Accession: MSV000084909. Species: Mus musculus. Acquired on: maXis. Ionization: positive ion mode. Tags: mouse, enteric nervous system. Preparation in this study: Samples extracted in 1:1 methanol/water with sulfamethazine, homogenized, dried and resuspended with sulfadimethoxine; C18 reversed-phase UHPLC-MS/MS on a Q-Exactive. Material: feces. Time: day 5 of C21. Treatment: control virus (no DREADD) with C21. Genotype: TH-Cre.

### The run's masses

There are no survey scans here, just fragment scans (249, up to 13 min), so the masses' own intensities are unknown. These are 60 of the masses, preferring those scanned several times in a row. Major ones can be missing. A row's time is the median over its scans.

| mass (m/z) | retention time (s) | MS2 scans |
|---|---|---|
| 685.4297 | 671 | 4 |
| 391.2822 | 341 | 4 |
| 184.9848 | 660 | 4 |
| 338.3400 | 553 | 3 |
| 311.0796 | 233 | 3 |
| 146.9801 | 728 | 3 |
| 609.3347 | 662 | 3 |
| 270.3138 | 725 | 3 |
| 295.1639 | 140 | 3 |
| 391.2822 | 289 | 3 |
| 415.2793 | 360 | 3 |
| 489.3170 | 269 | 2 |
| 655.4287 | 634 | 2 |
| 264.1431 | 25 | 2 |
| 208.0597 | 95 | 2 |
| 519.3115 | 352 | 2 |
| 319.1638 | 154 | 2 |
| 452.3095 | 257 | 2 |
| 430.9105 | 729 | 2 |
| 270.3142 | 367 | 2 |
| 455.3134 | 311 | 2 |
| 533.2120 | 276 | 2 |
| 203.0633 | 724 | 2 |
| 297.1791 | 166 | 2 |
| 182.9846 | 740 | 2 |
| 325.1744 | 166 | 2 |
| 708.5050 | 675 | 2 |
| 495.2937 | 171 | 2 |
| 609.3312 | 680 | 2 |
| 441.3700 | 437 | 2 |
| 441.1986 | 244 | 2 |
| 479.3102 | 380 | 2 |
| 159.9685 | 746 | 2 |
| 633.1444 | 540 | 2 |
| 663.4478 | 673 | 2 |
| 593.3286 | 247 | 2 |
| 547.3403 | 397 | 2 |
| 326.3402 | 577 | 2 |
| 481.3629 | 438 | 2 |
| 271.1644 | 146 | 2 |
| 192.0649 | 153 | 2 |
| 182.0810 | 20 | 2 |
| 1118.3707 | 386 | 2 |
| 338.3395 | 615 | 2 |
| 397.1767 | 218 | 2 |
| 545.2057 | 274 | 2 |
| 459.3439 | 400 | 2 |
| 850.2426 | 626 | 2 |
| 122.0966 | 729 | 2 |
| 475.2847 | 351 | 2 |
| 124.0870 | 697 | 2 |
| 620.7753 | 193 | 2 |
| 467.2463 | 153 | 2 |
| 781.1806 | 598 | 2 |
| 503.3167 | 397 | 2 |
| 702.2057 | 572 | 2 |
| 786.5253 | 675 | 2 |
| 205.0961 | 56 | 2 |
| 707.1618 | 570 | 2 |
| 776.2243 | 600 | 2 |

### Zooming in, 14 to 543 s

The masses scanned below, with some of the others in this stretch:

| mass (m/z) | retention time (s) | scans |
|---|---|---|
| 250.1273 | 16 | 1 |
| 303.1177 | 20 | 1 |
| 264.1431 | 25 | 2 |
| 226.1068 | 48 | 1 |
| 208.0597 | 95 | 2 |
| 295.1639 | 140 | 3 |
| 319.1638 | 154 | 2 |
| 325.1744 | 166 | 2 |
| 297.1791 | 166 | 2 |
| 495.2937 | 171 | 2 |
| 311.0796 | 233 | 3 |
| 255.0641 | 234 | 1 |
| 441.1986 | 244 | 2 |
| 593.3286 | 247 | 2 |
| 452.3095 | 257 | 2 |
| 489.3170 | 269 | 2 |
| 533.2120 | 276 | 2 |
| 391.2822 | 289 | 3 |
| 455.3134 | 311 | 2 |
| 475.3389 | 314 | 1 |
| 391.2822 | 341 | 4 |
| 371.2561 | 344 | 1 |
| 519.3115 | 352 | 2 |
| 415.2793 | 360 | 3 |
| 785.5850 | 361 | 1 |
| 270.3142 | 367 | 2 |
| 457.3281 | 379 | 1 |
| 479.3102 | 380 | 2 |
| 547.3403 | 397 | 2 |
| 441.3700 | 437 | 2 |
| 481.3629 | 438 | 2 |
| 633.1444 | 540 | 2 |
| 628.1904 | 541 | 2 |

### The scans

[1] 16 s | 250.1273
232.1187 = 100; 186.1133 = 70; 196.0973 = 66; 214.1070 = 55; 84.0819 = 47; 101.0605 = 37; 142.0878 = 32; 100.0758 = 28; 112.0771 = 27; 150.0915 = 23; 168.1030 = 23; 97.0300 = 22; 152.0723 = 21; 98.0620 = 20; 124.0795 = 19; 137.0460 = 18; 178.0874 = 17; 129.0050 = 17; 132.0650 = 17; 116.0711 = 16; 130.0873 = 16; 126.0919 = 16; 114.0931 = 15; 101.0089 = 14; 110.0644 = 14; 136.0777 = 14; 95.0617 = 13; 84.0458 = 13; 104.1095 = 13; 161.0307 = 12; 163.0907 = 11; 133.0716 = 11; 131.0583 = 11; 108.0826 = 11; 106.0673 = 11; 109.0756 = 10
Likely formula C10H19NO6 ([M+H]+, ion C10H20NO6+).
Structure candidates for C10H19NO6 [M+H]+, most likely first: O=C(O)CCCCNCC(=O)C(O)C(O)CO (in silico) (6%) | O=C(O)CCCCNCC1(O)OCC(O)C1O (5%) | none of these (89%)
Peak formulas, by exact mass: 84.0458 C4H6NO+ | 84.0819 C5H10N+ | 97.0300 C5H5O2+ | 98.0620 C5H8NO+ | 100.0758 C5H10NO+ | 101.0605 C5H9O2+ | 104.1095 C5H14NO+ | 106.0673 C7H8N+ | 108.0826 C7H10N+ | 112.0771 C6H10NO+ | 114.0931 C6H12NO+ | 116.0711 C5H10NO2+ | 126.0919 C7H12NO+ | 130.0873 C6H12NO2+ | 132.0650 C5H10NO3+ | 136.0777 C8H10NO+ | 137.0460 C4H9O5+ | 142.0878 C7H12NO2+ | 150.0915 C9H12NO+ | 152.0723 C8H10NO2+ | 168.1030 C9H14NO2+ | 178.0874 C10H12NO2+ | 186.1133 C9H16NO3+ loss of CH2O2 + H2O | 196.0973 C10H14NO3+ loss of 3 H2O | 214.1070 C10H16NO4+ loss of 2 H2O | 232.1187 C10H18NO5+ loss of H2O

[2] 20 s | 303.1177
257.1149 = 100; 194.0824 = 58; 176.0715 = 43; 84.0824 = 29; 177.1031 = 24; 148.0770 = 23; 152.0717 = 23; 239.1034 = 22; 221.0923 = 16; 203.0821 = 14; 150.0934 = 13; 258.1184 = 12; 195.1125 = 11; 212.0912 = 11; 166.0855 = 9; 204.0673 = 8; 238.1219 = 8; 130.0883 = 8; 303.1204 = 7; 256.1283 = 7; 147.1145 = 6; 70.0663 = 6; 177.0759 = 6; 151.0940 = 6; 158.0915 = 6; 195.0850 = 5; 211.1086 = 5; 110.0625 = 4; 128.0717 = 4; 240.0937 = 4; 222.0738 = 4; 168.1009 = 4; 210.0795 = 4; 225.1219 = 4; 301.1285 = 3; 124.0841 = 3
The ion is C12H19N2O7+.
Structure candidates for C12H18N2O7 [M+H]+, most likely first: NC(CCCCN1C(=O)CC(O)(CC(=O)O)C1=O)C(=O)O (5%) | 6-amino-4-(2-amino-2-carboxyethyl)-5-oxonon-3-enedioic acid, NC(CC(=CCC(=O)O)C(=O)C(N)CCC(=O)O)C(=O)O (4%) | NC(CCCCNC(=O)CC(=CC(=O)O)C(=O)O)C(=O)O (in silico) (4%) | NC(CCCCNC(=O)C(=CC(=O)O)CC(=O)O)C(=O)O (in silico) (3%) | none of these (84%)
Peak formulas, by exact mass: 70.0663 C4H8N+ | 84.0824 C5H10N+ | 110.0625 C6H8NO+ | 128.0717 C6H10NO2+ | 130.0883 C6H12NO2+ | 147.1145 C6H15N2O2+ | 148.0770 C9H10NO+ | 150.0934 C9H12NO+ | 152.0717 C8H10NO2+ | 176.0715 C10H10NO2+ | 177.1031 C10H13N2O+ | 194.0824 C10H12NO3+ | 203.0821 C11H11N2O2+ | 204.0673 C11H10NO3+ | 211.1086 C10H15N2O3+ loss of C2H4O4 | 221.0923 C11H13N2O3+ | 239.1034 C11H15N2O4+ loss of CH2O2 + H2O | 257.1149 C11H17N2O5+ loss of CH2O2 | 303.1204 C12H19N2O7+ (precursor)

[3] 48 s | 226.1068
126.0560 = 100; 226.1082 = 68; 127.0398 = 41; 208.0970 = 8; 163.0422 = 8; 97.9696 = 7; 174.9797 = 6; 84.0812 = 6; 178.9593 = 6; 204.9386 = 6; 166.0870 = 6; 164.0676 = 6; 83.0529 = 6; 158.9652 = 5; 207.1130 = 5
Likely formula C11H15NO4 ([M+H]+, ion C11H16NO4+).
Structure candidates for C11H15NO4 [M+H]+, most likely first: 5-(3-hydroxy-2-methyl-4-oxo-1-pyridinyl)pentanoic acid, Cc1c(O)c(=O)ccn1CCCCC(=O)O (22%) | none of these (78%)
Peak formulas, by exact mass: 84.0812 C5H10N+ | 126.0560 C6H8NO2+ | 127.0398 C6H7O3+ loss of C5H9NO | 166.0870 C9H12NO2+ loss of C2H4O2 | 208.0970 C11H14NO3+ loss of H2O | 226.1082 C11H16NO4+ (precursor)

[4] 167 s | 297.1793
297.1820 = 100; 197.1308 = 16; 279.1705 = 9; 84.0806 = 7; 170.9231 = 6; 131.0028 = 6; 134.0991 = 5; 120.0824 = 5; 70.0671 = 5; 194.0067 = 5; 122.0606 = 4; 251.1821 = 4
Likely formula C15H24N2O4 ([M+H]+, ion C15H25N2O4+).
Structure candidates for C15H24N2O4 [M+H]+, most likely first: CC(C)(C)OC(=O)N1CCCC1C(=O)N1CCCC1C=O (42%) | CCC(C)C(NC(=O)C1CC(=O)N(CC2CC2)C1)C(=O)O (4%) | none of these (54%)
Peak formulas, by exact mass: 70.0671 C4H8N+ | 84.0806 C5H10N+ | 120.0824 C8H10N+ | 122.0606 C7H8NO+ | 134.0991 C9H12N+ | 197.1308 C10H17N2O2+ | 279.1705 C15H23N2O3+ loss of H2O | 297.1820 C15H25N2O4+ (precursor)

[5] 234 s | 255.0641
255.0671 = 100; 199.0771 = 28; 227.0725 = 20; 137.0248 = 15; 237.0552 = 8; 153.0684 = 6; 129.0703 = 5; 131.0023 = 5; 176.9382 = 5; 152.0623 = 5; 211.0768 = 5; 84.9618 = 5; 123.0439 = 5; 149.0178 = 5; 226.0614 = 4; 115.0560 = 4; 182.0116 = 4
Likely formula C15H10O4 ([M+H]+, ion C15H11O4+).
Peak formulas, by exact mass: 115.0560 C9H7+ | 123.0439 C7H7O2+ | 137.0248 C7H5O3+ | 199.0771 C13H11O2+ loss of C2O2 | 211.0768 C14H11O2+ loss of CO2 | 227.0725 C14H11O3+ loss of CO | 237.0552 C15H9O3+ loss of H2O | 255.0671 C15H11O4+ (precursor)

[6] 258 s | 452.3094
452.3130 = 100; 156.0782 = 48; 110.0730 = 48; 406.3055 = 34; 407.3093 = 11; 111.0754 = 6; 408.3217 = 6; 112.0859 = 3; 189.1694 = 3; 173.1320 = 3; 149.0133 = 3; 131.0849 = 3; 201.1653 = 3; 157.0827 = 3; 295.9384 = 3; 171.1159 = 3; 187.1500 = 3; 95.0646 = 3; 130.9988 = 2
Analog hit: *NC(Cc1ncc[nH]1)C(=O)O with * = one 18:2 acyl chain | [M+H]+ | delta +34.0055 | +H2O2. Ion C24H42N3O5+, neutral C24H41N3O5. Suggests two hydroxyls across a double bond. The scaffold is a hypothesis.
Peak formulas, by exact mass: 110.0730 C5H8N3+ | 156.0782 C6H10N3O2+ | 406.3055 C23H40N3O3+ loss of CH2O2 | 452.3130 C24H42N3O5+ (precursor)

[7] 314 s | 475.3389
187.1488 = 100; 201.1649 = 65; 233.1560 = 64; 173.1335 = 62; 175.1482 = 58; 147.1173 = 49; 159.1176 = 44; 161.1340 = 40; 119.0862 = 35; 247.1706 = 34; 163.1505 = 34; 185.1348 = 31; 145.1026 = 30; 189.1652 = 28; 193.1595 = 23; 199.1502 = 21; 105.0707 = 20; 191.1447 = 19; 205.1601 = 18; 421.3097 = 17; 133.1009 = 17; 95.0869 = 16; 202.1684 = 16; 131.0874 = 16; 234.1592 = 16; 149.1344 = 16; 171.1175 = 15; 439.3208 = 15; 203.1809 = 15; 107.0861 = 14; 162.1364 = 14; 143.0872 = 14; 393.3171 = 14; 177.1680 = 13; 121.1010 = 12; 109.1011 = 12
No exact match. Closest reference: ilexgeninA, CC1CCC2(C(=O)O)CCC3(C)C(=CCC4C5(C)CCC(O)C(C)(C(=O)O)C5CCC43C)C2C1(C)O ([M+H]+ 503.3367), shifted by -27.9949 (-CO). That gives C29H46O5 ([M+H]+). The scaffold is a hypothesis.
Peak formulas, by exact mass: 95.0869 C7H11+ | 105.0707 C8H9+ | 107.0861 C8H11+ | 109.1011 C8H13+ | 119.0862 C9H11+ | 121.1010 C9H13+ | 131.0874 C10H11+ | 133.1009 C10H13+ | 145.1026 C11H13+ | 147.1173 C11H15+ | 149.1344 C11H17+ | 159.1176 C12H15+ | 161.1340 C12H17+ | 163.1505 C12H19+ | 171.1175 C13H15+ | 173.1335 C13H17+ | 175.1482 C13H19+ | 185.1348 C14H17+ | 187.1488 C14H19+ | 189.1652 C14H21+ | 191.1447 C13H19O+ | 193.1595 C13H21O+ | 199.1502 C15H19+ | 201.1649 C15H21+ | 247.1706 C16H23O2+ | 393.3171 C28H41O+ | 421.3097 C29H41O2+ loss of 3 H2O | 439.3208 C29H43O3+ loss of 2 H2O

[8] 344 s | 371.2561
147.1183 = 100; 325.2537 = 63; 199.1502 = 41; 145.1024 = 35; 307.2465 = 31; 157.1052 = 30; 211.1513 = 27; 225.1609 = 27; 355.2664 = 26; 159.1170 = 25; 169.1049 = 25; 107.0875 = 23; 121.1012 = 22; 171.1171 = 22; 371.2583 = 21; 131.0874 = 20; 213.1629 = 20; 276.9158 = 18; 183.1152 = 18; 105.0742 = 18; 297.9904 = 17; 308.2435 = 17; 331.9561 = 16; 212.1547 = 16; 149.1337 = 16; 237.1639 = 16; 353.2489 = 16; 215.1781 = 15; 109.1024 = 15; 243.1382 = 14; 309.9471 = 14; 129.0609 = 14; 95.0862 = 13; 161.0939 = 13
The ion is C24H35O3+.
Peak formulas, by exact mass: 95.0862 C7H11+ | 107.0875 C8H11+ | 109.1024 C8H13+ | 121.1012 C9H13+ | 131.0874 C10H11+ | 145.1024 C11H13+ | 147.1183 C11H15+ | 149.1337 C11H17+ | 159.1170 C12H15+ | 171.1171 C13H15+ | 199.1502 C15H19+ | 211.1513 C16H19+ | 237.1639 C18H21+ | 243.1382 C16H19O2+ | 307.2465 C23H31+ loss of CH2O2 + H2O | 325.2537 C23H33O+ loss of CH2O2 | 353.2489 C24H33O2+ loss of H2O | 371.2583 C24H35O3+ (precursor)

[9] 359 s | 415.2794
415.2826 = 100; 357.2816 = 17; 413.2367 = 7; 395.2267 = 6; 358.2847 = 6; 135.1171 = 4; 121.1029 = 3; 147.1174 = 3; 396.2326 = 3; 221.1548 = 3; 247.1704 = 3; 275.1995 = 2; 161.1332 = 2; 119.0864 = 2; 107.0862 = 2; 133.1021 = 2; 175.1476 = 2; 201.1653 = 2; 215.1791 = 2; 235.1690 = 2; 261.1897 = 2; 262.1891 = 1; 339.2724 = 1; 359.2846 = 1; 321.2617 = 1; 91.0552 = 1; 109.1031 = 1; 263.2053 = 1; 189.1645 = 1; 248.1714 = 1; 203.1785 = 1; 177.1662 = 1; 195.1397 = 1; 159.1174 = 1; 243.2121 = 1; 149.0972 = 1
ChenoDeoxyCholic acid, CC(CCC(=O)O)C1CCC2C3C(O)CC4CC(O)CCC4(C)C3CCC12C or a close isomer (C24H40O4, [M+Na]+).
Peak formulas, by exact mass: 91.0552 C7H7+ | 107.0862 C8H11+ | 109.1031 C8H13+ | 119.0864 C9H11+ | 121.1029 C9H13+ | 133.1021 C10H13+ | 147.1174 C11H15+ | 149.0972 C10H13O+ | 159.1174 C12H15+ | 161.1332 C12H17+ | 177.1662 C13H21+ | 195.1397 C12H19O2+ | 201.1653 C15H21+ | 261.1897 C17H25O2+ | 263.2053 C17H27O2+ | 275.1995 C16H28NaO2+ | 321.2617 C24H33+ | 339.2724 C24H35O+ | 415.2826 C24H40NaO4+ (precursor)

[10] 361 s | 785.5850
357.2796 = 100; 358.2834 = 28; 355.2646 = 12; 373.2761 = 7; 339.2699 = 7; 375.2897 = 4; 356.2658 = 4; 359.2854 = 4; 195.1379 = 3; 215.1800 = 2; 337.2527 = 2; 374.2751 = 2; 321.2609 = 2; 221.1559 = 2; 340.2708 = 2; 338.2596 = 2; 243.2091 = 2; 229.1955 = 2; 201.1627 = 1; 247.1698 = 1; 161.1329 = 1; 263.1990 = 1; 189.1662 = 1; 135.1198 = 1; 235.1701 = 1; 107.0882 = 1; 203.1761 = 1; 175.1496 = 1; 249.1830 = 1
Appears at about the same time as scan 9, and the two masses fit one molecule, C24H40O4, as [M+Na]+ there and [2M+H]+ here. That would make the ion C48H81O8+.
Peak formulas, by exact mass: 339.2699 C24H35O+ | 355.2646 C24H35O2+ | 357.2796 C24H37O2+ | 373.2761 C24H37O3+ | 375.2897 C24H39O3+

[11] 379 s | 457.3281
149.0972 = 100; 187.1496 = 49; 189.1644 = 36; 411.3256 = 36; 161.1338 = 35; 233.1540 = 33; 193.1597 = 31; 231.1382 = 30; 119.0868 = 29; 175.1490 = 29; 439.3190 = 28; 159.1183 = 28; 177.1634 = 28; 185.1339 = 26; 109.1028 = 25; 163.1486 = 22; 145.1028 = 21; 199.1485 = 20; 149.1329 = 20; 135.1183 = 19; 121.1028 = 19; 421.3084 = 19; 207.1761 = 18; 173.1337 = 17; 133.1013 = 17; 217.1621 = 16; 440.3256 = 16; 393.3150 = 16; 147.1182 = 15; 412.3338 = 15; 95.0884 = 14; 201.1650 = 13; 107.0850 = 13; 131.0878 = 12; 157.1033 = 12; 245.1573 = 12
Level 3: related to the [M+H]+ ion of Betulonic acid, C=C(C)C1CCC2(C(=O)O)CCC3(C)C(CCC4C5(C)CCC(=O)C(C)(C)C5CCC43C)C12, with +O -CH2 (+1.9793 Da). Formula C29H44O4, [M+H]+. Treat the relationship as a lead only.
Peak formulas, by exact mass: 107.0850 C8H11+ | 109.1028 C8H13+ | 119.0868 C9H11+ | 121.1028 C9H13+ | 131.0878 C10H11+ | 133.1013 C10H13+ | 135.1183 C10H15+ | 145.1028 C11H13+ | 147.1182 C11H15+ | 149.0972 C10H13O+ | 149.1329 C11H17+ | 157.1033 C12H13+ | 159.1183 C12H15+ | 161.1338 C12H17+ | 163.1486 C12H19+ | 173.1337 C13H17+ | 175.1490 C13H19+ | 177.1634 C13H21+ | 185.1339 C14H17+ | 187.1496 C14H19+ | 189.1644 C14H21+ | 193.1597 C13H21O+ | 201.1650 C15H21+ | 217.1621 C15H21O+ | 233.1540 C15H21O2+ | 393.3150 C28H41O+ loss of CH2O2 + H2O | 411.3256 C28H43O2+ loss of CH2O2

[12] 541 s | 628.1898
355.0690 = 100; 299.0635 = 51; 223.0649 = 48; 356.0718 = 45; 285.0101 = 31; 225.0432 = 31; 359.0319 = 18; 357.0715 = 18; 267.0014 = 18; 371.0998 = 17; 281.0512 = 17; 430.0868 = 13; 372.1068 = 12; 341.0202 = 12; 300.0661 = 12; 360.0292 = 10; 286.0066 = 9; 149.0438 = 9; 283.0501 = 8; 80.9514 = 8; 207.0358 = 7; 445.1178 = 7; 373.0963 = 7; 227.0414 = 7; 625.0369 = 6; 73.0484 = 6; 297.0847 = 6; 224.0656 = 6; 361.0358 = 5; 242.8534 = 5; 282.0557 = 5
The ion is best explained as C27H34NO16+.
Peak formulas, by exact mass: 227.0414 C6H11O9+ | 267.0014 C7H7O11+ | 281.0512 C9H13O10+ | 285.0101 C7H9O12+ | 286.0066 C6H8NO12+ | 297.0847 C10H17O10+ | 299.0635 C9H15O11+ | 355.0690 C15H15O10+ | 371.0998 C16H19O10+ | 373.0963 C19H17O8+ | 430.0868 C13H20NO15+

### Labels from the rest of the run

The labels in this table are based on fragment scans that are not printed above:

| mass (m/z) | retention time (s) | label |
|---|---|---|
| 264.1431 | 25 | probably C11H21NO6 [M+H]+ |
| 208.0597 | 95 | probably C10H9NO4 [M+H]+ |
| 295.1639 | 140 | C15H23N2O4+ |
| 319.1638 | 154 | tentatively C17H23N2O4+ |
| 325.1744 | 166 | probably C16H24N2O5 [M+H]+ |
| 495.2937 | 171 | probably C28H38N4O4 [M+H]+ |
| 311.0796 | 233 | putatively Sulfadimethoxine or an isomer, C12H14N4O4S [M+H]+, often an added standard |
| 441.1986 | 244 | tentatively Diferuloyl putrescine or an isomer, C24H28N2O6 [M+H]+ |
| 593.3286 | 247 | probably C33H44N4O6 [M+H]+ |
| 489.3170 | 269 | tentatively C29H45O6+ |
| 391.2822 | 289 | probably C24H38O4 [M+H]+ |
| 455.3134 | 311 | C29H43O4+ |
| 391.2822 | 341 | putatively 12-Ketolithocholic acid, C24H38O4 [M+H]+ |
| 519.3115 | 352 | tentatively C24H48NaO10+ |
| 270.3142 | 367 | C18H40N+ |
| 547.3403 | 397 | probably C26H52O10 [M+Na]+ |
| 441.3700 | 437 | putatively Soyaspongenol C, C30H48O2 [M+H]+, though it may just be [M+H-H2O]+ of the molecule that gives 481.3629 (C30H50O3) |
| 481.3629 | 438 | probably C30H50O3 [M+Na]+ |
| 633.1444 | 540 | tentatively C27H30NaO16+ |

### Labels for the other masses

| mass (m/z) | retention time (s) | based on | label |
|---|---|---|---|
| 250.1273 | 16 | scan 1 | probably C10H19NO6 [M+H]+ |
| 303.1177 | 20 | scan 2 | C12H19N2O7+ |
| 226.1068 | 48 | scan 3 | probably C11H15NO4 [M+H]+ |
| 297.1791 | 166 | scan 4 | probably C15H24N2O4 [M+H]+ |
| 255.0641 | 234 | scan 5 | probably C15H10O4 [M+H]+ |
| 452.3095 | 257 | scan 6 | probably C24H41N3O5 [M+H]+ |
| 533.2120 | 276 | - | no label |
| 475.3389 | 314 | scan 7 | probably C29H46O5 [M+H]+ |
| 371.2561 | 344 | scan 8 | C24H35O3+ |
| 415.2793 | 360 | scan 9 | ChenoDeoxyCholic acid or an isomer, C24H40O4 [M+Na]+ |
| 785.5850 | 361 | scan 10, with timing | probably [2M+H]+ of the molecule that gives 415.2793 (ChenoDeoxyCholic acid or an isomer) |
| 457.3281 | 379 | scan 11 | probably C29H44O4 [M+H]+ |
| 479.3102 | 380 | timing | probably [M+Na]+ of the molecule that gives 457.3281 (C29H44O4) |
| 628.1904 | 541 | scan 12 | C27H34NO16+ |

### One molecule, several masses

- At 360 s, 2 masses probably come from one molecule, ChenoDeoxyCholic acid or an isomer (C24H40O4): 415.2793 [M+Na]+ and 785.5850 [2M+H]+.
- At 379 s, 2 masses probably come from one molecule, C29H44O4: 457.3281 [M+H]+ and 479.3102 [M+Na]+.